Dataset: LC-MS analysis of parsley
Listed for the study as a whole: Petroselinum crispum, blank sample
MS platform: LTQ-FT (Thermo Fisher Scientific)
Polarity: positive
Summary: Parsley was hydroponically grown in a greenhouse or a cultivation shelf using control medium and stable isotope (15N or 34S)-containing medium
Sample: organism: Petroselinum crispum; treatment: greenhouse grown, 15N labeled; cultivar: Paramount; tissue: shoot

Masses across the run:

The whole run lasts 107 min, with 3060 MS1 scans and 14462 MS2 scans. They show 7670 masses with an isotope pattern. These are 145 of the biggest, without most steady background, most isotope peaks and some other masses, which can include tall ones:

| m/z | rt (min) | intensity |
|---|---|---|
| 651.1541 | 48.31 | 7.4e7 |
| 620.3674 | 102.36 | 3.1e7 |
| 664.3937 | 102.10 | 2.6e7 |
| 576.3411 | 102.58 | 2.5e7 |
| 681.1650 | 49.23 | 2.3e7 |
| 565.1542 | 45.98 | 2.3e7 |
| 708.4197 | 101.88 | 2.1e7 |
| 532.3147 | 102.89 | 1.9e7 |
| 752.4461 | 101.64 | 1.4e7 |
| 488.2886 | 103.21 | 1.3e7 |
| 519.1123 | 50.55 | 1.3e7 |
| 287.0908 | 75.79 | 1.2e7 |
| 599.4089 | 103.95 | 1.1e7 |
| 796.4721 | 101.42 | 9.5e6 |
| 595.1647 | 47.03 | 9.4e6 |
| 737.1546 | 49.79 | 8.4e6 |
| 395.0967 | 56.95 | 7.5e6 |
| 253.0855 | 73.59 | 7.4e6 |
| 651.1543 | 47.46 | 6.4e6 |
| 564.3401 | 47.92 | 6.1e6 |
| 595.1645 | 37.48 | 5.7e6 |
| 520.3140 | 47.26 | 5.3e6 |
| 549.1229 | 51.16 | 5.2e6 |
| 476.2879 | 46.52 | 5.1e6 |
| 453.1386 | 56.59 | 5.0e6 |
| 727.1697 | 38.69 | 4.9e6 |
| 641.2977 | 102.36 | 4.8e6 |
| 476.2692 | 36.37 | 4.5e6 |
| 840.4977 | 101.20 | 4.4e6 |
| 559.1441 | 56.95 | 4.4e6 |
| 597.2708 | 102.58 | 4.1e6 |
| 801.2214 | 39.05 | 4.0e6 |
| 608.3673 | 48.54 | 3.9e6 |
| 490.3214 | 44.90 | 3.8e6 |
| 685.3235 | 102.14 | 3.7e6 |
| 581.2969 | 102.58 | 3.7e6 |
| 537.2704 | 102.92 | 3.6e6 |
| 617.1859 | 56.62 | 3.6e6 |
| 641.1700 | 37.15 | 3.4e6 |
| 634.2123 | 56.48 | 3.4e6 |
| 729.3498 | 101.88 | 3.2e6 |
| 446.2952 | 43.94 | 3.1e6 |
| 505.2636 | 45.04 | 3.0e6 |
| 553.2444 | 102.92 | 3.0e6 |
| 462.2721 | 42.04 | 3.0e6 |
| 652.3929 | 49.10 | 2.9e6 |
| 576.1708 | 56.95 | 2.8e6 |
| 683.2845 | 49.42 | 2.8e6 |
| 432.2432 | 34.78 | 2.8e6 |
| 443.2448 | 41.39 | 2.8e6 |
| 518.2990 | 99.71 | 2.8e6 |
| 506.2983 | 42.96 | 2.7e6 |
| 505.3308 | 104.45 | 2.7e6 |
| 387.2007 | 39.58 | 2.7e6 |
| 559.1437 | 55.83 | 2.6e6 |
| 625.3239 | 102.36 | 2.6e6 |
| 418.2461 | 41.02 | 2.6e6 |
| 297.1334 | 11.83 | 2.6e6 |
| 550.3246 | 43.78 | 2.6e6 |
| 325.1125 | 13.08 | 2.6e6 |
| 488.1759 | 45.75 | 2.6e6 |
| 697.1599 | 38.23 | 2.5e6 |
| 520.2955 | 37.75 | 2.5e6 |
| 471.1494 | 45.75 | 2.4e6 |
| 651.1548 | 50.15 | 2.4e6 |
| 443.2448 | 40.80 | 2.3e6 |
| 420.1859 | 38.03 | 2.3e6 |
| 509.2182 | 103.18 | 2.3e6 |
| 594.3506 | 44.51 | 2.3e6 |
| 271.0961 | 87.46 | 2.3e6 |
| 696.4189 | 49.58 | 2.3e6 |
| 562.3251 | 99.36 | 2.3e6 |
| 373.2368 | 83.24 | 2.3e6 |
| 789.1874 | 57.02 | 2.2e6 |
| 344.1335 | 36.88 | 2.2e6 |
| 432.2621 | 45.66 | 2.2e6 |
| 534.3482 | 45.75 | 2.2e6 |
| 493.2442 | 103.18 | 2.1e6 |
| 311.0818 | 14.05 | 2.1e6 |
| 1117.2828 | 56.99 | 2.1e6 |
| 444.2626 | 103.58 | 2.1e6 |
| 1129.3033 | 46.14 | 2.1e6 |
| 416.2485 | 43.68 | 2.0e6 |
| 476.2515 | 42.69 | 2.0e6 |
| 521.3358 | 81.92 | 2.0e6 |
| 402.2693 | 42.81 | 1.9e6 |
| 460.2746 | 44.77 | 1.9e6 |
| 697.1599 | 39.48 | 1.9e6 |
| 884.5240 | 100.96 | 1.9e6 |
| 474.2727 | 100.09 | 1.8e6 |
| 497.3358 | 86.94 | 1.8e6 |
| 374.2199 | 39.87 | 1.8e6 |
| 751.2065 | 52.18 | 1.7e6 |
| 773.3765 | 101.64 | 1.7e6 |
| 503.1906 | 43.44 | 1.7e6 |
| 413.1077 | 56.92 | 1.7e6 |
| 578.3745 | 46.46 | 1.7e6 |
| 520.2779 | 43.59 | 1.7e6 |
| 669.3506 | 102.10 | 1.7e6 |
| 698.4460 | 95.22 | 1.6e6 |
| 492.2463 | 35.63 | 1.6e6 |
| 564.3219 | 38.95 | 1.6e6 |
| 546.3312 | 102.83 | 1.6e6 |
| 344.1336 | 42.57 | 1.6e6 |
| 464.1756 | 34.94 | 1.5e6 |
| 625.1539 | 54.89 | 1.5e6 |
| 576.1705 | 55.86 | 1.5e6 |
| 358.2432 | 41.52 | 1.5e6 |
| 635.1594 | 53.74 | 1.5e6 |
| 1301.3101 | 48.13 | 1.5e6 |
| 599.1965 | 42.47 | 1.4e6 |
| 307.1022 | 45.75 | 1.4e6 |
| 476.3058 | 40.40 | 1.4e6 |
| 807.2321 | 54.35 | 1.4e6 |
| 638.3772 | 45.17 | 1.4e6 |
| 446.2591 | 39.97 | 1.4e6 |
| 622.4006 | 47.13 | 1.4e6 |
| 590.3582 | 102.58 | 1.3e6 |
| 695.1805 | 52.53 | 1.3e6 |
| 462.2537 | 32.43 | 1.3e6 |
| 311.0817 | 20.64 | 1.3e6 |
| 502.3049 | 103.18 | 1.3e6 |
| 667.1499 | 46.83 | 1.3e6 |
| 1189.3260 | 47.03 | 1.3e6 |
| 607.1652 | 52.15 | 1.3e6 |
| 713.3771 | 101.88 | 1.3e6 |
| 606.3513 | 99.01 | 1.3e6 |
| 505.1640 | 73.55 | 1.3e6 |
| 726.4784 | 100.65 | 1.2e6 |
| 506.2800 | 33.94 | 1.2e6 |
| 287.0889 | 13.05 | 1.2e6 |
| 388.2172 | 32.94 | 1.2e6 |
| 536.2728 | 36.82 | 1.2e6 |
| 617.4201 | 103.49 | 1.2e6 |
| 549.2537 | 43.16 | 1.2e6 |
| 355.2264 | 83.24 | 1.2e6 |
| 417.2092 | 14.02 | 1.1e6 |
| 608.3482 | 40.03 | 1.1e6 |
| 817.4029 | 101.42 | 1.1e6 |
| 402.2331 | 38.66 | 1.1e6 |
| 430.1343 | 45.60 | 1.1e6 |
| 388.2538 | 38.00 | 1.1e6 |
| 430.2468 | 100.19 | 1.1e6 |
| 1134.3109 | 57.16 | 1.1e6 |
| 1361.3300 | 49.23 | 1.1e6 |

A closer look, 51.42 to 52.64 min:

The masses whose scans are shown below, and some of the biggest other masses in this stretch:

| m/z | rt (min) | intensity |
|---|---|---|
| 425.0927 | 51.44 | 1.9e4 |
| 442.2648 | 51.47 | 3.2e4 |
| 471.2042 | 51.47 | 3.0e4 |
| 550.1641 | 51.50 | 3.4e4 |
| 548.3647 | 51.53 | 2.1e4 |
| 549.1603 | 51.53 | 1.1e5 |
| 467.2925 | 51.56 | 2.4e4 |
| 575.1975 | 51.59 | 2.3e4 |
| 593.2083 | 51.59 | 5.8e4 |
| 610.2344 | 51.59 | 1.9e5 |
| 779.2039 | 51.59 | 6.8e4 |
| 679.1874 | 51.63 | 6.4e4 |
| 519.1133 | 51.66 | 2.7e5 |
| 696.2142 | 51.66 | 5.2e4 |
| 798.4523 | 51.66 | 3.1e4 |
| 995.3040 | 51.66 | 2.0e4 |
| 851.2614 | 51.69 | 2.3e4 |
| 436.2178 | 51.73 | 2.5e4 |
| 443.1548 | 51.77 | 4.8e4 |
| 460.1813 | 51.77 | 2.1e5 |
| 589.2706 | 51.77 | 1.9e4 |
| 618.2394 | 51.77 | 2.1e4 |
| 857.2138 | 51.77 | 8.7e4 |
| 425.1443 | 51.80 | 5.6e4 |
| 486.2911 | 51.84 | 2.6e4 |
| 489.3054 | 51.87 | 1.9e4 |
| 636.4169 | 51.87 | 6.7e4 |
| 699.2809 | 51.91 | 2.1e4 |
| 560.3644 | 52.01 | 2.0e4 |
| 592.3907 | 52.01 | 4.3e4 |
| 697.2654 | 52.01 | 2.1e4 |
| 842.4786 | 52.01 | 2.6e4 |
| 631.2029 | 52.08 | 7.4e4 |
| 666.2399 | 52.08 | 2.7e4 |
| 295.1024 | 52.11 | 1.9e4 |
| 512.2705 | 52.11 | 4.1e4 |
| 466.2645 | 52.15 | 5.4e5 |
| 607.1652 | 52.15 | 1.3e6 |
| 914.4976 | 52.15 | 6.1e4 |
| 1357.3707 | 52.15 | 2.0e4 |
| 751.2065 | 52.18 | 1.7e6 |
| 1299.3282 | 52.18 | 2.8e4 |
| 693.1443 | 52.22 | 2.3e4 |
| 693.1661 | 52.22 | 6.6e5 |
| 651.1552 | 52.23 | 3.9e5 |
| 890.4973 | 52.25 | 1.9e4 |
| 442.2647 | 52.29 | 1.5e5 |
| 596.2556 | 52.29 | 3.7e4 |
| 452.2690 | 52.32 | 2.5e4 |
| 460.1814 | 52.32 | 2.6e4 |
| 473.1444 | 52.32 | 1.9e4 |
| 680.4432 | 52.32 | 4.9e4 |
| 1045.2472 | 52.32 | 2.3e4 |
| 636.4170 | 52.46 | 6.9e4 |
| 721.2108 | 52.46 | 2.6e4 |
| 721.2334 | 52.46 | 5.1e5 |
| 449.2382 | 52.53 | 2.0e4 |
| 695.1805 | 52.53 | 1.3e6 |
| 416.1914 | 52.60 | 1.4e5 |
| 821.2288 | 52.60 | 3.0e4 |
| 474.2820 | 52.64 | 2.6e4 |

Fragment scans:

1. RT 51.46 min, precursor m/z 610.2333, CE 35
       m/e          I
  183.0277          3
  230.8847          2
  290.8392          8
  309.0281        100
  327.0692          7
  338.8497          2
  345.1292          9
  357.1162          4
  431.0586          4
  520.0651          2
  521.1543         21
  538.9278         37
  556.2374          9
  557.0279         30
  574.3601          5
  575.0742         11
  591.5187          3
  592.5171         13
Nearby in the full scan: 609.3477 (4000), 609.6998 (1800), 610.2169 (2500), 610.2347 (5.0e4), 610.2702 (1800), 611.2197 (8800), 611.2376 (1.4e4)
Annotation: Best ion formula, uncertain: C25H40NO16+. This scan alone may not settle the call.

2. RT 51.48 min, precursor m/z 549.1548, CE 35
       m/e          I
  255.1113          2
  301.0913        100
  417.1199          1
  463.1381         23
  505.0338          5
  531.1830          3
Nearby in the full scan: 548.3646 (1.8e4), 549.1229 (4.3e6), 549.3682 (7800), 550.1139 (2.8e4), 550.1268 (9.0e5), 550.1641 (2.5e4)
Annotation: Ranked ion formulas (unconfirmed): C19H30N2NaO15+, score 0.15. The spectrum may be mixed.

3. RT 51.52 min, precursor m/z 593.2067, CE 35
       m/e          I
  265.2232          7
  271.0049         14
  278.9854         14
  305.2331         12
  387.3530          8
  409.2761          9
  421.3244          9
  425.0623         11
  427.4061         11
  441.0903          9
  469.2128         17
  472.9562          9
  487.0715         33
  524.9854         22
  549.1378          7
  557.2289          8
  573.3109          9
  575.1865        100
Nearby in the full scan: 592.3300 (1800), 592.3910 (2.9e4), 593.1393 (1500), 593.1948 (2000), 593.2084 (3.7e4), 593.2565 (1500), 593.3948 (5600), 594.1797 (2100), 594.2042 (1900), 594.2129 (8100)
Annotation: Best ion formula, uncertain: C25H37O16+. Another ion of the same compound would help confirm this. Some main peaks are unassigned, so the spectrum may be mixed.

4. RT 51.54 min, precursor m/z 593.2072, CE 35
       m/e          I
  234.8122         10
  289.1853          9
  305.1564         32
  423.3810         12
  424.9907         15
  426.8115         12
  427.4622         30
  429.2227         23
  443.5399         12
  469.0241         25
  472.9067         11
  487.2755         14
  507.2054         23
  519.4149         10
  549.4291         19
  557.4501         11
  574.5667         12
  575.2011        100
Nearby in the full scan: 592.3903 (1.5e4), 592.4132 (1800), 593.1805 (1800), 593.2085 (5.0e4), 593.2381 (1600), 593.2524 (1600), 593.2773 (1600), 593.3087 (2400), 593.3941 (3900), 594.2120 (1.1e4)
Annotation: Best ion formula, uncertain: C25H37O16+. Another ion of the same compound would help confirm this. Some main peaks are unassigned, so the spectrum may be mixed.

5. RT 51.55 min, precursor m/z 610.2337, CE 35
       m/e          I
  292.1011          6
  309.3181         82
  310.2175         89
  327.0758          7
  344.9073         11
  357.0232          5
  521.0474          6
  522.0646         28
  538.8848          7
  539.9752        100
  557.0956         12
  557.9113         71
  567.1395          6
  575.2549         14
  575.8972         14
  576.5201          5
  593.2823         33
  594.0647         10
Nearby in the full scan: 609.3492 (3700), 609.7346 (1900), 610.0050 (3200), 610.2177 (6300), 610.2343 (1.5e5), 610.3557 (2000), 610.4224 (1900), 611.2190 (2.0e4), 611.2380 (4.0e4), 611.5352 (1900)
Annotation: Best ion formula, uncertain: C25H40NO16+. This scan alone may not settle the call. Some main peaks are unassigned, so the spectrum may be mixed.

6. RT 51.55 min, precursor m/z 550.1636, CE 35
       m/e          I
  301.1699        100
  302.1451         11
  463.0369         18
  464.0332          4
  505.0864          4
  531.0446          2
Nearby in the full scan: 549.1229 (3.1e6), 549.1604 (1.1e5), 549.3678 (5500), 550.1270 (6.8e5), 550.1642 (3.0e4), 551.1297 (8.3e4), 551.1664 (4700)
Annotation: Ranked ion formulas (unconfirmed): C28H28N3O7S+, score 0.10. The spectrum may be mixed.

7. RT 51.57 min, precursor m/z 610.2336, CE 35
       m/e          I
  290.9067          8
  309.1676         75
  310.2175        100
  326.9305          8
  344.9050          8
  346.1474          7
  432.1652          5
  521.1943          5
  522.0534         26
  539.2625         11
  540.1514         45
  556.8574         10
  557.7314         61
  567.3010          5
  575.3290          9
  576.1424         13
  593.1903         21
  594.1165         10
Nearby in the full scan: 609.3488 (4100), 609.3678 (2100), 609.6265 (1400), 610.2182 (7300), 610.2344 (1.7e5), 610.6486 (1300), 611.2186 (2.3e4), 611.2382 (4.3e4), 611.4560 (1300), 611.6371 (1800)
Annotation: Best ion formula, uncertain: C25H40NO16+. This scan alone may not settle the call.

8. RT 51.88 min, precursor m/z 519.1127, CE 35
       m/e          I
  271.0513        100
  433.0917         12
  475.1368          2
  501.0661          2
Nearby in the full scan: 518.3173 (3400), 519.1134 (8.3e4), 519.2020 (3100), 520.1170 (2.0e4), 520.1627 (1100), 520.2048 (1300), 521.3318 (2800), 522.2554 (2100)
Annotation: Best ion formula, uncertain: C24H23O13+. This scan alone may not settle the call. Some main peaks are unassigned, so the spectrum may be mixed.

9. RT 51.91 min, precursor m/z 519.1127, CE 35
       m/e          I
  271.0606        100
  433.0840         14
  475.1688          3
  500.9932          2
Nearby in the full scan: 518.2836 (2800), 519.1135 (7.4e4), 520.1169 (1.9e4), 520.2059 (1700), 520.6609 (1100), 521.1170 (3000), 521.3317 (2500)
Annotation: Best ion formula, uncertain: C24H23O13+.
Assigned peaks:
- m/z 271.0606 C15H11O5+
Ranked candidates:
- Malonylgenistin, O=C(O)CC(=O)OCC1OC(Oc2cc(O)c3c(=O)c(-c4ccc(O)cc4)coc3c2)C(O)C(O)C1O as [M+H]+ (0.14)
- Pelargonidin 3-O-(6-O-malonyl-glucoside), O=C(O)CC(=O)OCC1OC(Oc2cc3c(O)cc(O)cc3[o+]c2-c2ccc(O)cc2)C(O)C(O)C1O as [M]+ (0.09)
- O=C(O)CC(=O)OCC1OC(Oc2cc(O)c3c(=O)cc(-c4ccc(O)cc4)oc3c2)C(O)C(O)C1O as [M+H]+ (0.09)
- other (0.68)

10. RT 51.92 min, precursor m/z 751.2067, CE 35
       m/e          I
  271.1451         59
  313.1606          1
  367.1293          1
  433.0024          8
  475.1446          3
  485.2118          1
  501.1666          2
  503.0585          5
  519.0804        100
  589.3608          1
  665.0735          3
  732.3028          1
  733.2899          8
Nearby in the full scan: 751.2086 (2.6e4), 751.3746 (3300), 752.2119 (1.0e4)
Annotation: Ranked ion formulas (unconfirmed): C28H40N4O18P+, score 0.10.

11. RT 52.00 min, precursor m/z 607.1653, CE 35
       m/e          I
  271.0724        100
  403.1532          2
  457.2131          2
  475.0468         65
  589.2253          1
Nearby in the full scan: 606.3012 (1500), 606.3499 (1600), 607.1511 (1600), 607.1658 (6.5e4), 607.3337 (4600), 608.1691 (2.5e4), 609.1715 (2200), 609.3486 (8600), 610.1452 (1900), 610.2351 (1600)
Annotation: Ranked ion formulas (unconfirmed): C26H32NaO15+, score 0.21.

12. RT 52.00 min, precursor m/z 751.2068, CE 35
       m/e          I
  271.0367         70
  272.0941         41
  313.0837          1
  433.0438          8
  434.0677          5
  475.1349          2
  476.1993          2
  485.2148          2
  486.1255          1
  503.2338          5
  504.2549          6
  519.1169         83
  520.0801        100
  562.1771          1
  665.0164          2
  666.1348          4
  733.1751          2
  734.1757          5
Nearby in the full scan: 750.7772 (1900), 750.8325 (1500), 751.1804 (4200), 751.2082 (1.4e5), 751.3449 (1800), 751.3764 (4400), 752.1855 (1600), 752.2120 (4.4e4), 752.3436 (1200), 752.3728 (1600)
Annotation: Ranked ion formulas (unconfirmed): C28H40N4O18P+, score 0.10.

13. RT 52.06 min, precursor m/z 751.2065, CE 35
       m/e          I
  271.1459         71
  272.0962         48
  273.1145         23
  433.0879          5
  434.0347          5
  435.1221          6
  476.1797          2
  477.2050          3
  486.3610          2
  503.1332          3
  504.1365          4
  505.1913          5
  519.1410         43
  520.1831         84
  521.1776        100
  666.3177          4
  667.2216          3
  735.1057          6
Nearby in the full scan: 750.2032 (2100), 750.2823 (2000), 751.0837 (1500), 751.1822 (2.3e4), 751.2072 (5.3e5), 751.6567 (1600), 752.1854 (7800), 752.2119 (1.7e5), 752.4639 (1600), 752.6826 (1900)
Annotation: Ranked ion formulas (unconfirmed): C28H40N4O18P+, score 0.11.

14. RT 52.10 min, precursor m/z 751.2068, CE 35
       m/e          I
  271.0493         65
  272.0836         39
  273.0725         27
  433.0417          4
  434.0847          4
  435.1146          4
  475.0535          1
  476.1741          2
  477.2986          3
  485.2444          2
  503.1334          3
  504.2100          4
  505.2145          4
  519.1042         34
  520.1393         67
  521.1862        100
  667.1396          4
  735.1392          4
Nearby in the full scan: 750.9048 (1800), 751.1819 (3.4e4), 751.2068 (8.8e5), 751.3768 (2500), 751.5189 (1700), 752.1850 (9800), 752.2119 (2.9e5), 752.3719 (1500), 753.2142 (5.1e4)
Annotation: Ranked ion formulas (unconfirmed): C28H40N4O18P+, score 0.09.

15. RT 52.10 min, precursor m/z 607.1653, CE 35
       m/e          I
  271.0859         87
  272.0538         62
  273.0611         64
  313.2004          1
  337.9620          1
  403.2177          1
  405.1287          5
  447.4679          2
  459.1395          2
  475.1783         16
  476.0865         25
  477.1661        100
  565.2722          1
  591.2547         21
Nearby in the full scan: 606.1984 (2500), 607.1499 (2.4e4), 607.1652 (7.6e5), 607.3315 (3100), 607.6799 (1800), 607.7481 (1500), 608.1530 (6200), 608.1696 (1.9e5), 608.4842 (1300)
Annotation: Ranked ion formulas (unconfirmed): C20H37N2O15P2+, score 0.24.

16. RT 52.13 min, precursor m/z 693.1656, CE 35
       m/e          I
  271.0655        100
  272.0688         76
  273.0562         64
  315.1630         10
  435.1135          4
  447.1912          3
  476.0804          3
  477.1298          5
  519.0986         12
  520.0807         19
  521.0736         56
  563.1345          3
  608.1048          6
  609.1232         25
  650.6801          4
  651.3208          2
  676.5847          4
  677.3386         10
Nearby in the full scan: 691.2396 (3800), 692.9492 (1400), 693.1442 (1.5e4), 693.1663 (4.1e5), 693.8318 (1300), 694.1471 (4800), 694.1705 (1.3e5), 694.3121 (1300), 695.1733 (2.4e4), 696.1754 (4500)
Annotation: Best ion formula, uncertain: C31H33O18+.
Assigned peaks:
- m/z 609.1232 C30H25O14+
- m/z 519.0986 C20H23O16+
- m/z 272.0688 C15H12O5+•
- m/z 271.0655 C8H15O10+

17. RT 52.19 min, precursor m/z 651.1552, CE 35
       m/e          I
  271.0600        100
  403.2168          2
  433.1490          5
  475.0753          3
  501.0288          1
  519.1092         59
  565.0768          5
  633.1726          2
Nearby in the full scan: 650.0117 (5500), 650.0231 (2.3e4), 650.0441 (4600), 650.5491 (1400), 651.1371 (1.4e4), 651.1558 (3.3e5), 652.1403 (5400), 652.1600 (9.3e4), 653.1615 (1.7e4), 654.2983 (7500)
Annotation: Best ion formula, uncertain: C29H31O17+.
Assigned peaks:
- m/z 433.1490 C22H25O9+
- m/z 271.0600 C15H11O5+
Ranked candidates for C29H30O17 [M+H]+:
- Malonylapiin, O=C(O)CC(=O)OCC1OC(Oc2cc(O)c3c(=O)cc(-c4ccc(O)cc4)oc3c2)C(OC2OCC(O)(CO)C2O)C(O)C1O (0.16)
- Apigenin 7-O-(6''-malonyl-apiosyl-glucoside), O=C(O)CC(=O)OCC1OC(OCC2OC(Oc3cc(O)c4c(=O)cc(-c5ccc(O)cc5)oc4c3)C(O)C(O)C2O)C(O)C1O (0.03)
- other (0.81)

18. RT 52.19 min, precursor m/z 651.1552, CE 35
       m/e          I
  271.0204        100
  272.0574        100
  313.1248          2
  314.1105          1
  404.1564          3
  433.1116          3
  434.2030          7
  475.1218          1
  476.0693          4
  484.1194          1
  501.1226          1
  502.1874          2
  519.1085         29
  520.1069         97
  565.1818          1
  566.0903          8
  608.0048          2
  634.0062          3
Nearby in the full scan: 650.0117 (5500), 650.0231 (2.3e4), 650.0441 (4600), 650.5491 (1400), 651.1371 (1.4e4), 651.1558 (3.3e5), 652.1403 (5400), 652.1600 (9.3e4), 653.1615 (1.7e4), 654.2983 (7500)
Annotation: Ion formula C29H31O17+; adduct and structure open. This scan alone may not settle the call. Some main peaks are unassigned, so the spectrum may be mixed.

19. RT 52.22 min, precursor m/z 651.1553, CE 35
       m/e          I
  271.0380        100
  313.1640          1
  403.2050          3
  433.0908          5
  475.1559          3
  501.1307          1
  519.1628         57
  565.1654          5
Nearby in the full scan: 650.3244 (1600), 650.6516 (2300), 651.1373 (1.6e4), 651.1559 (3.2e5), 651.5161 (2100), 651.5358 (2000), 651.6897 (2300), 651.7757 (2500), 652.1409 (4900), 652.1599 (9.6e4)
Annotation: Ion formula C29H31O17+; adduct and structure open. This scan alone may not settle the call.

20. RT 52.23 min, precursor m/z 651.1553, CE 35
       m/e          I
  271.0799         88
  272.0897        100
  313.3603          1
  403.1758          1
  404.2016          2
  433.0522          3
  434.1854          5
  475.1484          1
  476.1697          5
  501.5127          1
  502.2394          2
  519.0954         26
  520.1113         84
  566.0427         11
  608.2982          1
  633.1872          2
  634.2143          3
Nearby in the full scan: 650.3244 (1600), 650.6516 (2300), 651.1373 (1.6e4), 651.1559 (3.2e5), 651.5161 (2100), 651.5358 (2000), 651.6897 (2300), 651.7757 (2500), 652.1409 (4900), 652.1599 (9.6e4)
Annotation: Ion formula C29H31O17+; adduct and structure open. This scan alone may not settle the call.

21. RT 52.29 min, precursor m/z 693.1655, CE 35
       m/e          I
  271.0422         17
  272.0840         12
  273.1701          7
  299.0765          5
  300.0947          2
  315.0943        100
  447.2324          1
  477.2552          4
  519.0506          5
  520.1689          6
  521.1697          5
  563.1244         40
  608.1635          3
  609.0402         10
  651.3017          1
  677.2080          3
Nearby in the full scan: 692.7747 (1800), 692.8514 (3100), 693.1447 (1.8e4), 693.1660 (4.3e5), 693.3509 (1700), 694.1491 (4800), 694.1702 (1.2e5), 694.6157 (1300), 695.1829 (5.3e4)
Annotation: Ranked ion formulas (unconfirmed): C23H39N2O18P2+, score 0.21.

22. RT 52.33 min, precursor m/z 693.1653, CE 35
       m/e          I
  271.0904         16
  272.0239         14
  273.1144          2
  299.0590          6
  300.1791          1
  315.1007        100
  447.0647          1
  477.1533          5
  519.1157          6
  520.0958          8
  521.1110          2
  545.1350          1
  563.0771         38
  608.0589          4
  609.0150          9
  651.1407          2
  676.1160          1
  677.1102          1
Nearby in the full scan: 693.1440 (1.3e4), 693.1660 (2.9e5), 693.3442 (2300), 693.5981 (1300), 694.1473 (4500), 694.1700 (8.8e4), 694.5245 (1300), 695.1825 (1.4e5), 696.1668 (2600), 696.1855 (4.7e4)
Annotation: Ranked ion formulas (unconfirmed): C30H30N4NaO14+, score 0.14.

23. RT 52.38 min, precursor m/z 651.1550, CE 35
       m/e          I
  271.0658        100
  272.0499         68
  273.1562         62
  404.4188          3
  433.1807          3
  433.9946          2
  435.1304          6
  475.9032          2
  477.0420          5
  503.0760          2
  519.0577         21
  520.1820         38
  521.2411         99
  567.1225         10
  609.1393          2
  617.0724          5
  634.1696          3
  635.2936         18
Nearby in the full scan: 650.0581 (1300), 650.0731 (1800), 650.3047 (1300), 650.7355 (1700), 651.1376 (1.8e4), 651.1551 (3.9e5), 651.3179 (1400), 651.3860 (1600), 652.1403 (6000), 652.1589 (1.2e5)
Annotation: Ion formula C29H31O17+; adduct and structure open. This scan alone may not settle the call. Some main peaks are unassigned, so the spectrum may be mixed.

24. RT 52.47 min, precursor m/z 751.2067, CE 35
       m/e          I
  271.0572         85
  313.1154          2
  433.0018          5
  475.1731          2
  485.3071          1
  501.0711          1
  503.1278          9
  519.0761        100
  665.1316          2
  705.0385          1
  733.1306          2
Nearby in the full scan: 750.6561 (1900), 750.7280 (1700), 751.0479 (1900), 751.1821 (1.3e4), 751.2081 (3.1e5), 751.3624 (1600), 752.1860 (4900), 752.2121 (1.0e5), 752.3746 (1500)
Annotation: Ranked ion formulas (unconfirmed): C28H40N4O18P+, score 0.21; C38H41O12P2+, score 0.12.

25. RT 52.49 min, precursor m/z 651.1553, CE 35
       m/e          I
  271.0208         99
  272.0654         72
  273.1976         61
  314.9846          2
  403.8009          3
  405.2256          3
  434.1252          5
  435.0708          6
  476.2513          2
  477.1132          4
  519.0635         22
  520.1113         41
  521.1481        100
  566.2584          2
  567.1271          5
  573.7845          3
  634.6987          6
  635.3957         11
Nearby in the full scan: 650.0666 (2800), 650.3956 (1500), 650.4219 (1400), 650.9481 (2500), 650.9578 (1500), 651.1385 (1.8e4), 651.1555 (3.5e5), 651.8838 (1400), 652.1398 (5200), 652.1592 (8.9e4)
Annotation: Ion formula C29H31O17+; adduct and structure open. This scan alone may not settle the call. Some main peaks are unassigned, so the spectrum may be mixed.

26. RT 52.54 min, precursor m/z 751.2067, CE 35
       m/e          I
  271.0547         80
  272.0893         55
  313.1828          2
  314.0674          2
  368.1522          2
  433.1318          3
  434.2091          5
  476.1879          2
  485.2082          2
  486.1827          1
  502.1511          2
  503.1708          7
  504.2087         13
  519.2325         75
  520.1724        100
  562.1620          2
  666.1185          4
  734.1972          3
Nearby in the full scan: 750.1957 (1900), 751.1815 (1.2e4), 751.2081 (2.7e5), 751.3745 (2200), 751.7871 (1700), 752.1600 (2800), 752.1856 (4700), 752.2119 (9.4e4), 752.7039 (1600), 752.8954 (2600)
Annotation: Ranked ion formulas (unconfirmed): C28H40N4O18P+, score 0.09.

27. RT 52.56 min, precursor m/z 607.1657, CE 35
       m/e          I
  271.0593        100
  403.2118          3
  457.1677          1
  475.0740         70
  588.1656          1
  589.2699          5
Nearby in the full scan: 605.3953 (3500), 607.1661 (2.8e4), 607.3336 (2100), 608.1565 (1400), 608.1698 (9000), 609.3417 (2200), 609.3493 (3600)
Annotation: Formula C28H30O15 ([M+H]+), rings plus double bonds: 14. No structure assigned.
Assigned peaks:
- m/z 475.0740 C18H19O15+
- m/z 271.0593 C15H11O5+

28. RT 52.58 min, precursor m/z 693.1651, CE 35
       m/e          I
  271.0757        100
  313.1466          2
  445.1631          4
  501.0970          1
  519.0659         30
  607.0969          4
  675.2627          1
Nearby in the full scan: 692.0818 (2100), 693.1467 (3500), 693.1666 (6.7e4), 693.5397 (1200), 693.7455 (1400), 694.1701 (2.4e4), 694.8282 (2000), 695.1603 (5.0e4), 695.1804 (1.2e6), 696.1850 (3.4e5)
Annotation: Ranked ion formulas (unconfirmed): C25H34N4O17P+, score 0.27.

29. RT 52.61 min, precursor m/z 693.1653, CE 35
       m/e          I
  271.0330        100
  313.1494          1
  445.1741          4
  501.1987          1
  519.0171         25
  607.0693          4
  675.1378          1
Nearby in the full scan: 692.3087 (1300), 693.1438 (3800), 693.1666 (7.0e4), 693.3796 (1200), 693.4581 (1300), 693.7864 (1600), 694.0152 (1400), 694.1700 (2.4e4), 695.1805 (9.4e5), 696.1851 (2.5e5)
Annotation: Ranked ion formulas (unconfirmed): C30H30N4NaO14+, score 0.11.

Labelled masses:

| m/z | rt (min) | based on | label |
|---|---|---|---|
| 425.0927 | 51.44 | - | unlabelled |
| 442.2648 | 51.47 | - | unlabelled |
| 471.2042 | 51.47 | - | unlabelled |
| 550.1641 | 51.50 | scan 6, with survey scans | probably an isotope peak of 549.1603 |
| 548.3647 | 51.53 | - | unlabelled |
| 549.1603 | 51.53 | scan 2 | unlabelled |
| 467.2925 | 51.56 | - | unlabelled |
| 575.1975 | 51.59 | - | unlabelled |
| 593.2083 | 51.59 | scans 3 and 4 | tentatively C25H37O16+ (the spectrum may be mixed) |
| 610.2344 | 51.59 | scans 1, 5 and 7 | tentatively C25H40NO16+ |
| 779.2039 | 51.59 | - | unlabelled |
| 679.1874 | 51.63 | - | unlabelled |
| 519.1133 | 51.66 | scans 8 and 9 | tentatively C24H23O13+ (the spectrum may be mixed) |
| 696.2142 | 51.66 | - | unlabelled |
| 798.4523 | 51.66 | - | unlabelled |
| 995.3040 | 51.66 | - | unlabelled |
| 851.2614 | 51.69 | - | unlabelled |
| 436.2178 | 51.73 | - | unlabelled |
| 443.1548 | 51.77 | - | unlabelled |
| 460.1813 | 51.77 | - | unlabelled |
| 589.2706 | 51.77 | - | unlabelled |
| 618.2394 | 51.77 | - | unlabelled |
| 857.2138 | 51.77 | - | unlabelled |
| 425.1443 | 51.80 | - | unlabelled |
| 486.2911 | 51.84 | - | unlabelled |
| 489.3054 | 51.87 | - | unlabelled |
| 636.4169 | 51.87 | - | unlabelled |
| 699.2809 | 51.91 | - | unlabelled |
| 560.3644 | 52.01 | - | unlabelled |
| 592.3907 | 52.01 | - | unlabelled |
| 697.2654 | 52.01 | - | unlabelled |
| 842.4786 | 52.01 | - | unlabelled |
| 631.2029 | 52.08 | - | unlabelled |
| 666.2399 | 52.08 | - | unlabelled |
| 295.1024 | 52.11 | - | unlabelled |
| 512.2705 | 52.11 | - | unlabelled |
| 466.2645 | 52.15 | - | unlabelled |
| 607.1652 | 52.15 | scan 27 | probably C28H30O15 [M+H]+ |
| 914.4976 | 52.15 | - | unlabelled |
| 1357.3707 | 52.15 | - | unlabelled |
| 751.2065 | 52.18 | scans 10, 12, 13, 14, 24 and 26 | unlabelled |
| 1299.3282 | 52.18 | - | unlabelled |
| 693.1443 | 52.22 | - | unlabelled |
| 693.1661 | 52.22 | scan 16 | tentatively C31H33O18+ |
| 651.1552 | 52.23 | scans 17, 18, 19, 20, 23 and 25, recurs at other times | tentatively C29H31O17+ (perhaps background, or a peak's tail) |
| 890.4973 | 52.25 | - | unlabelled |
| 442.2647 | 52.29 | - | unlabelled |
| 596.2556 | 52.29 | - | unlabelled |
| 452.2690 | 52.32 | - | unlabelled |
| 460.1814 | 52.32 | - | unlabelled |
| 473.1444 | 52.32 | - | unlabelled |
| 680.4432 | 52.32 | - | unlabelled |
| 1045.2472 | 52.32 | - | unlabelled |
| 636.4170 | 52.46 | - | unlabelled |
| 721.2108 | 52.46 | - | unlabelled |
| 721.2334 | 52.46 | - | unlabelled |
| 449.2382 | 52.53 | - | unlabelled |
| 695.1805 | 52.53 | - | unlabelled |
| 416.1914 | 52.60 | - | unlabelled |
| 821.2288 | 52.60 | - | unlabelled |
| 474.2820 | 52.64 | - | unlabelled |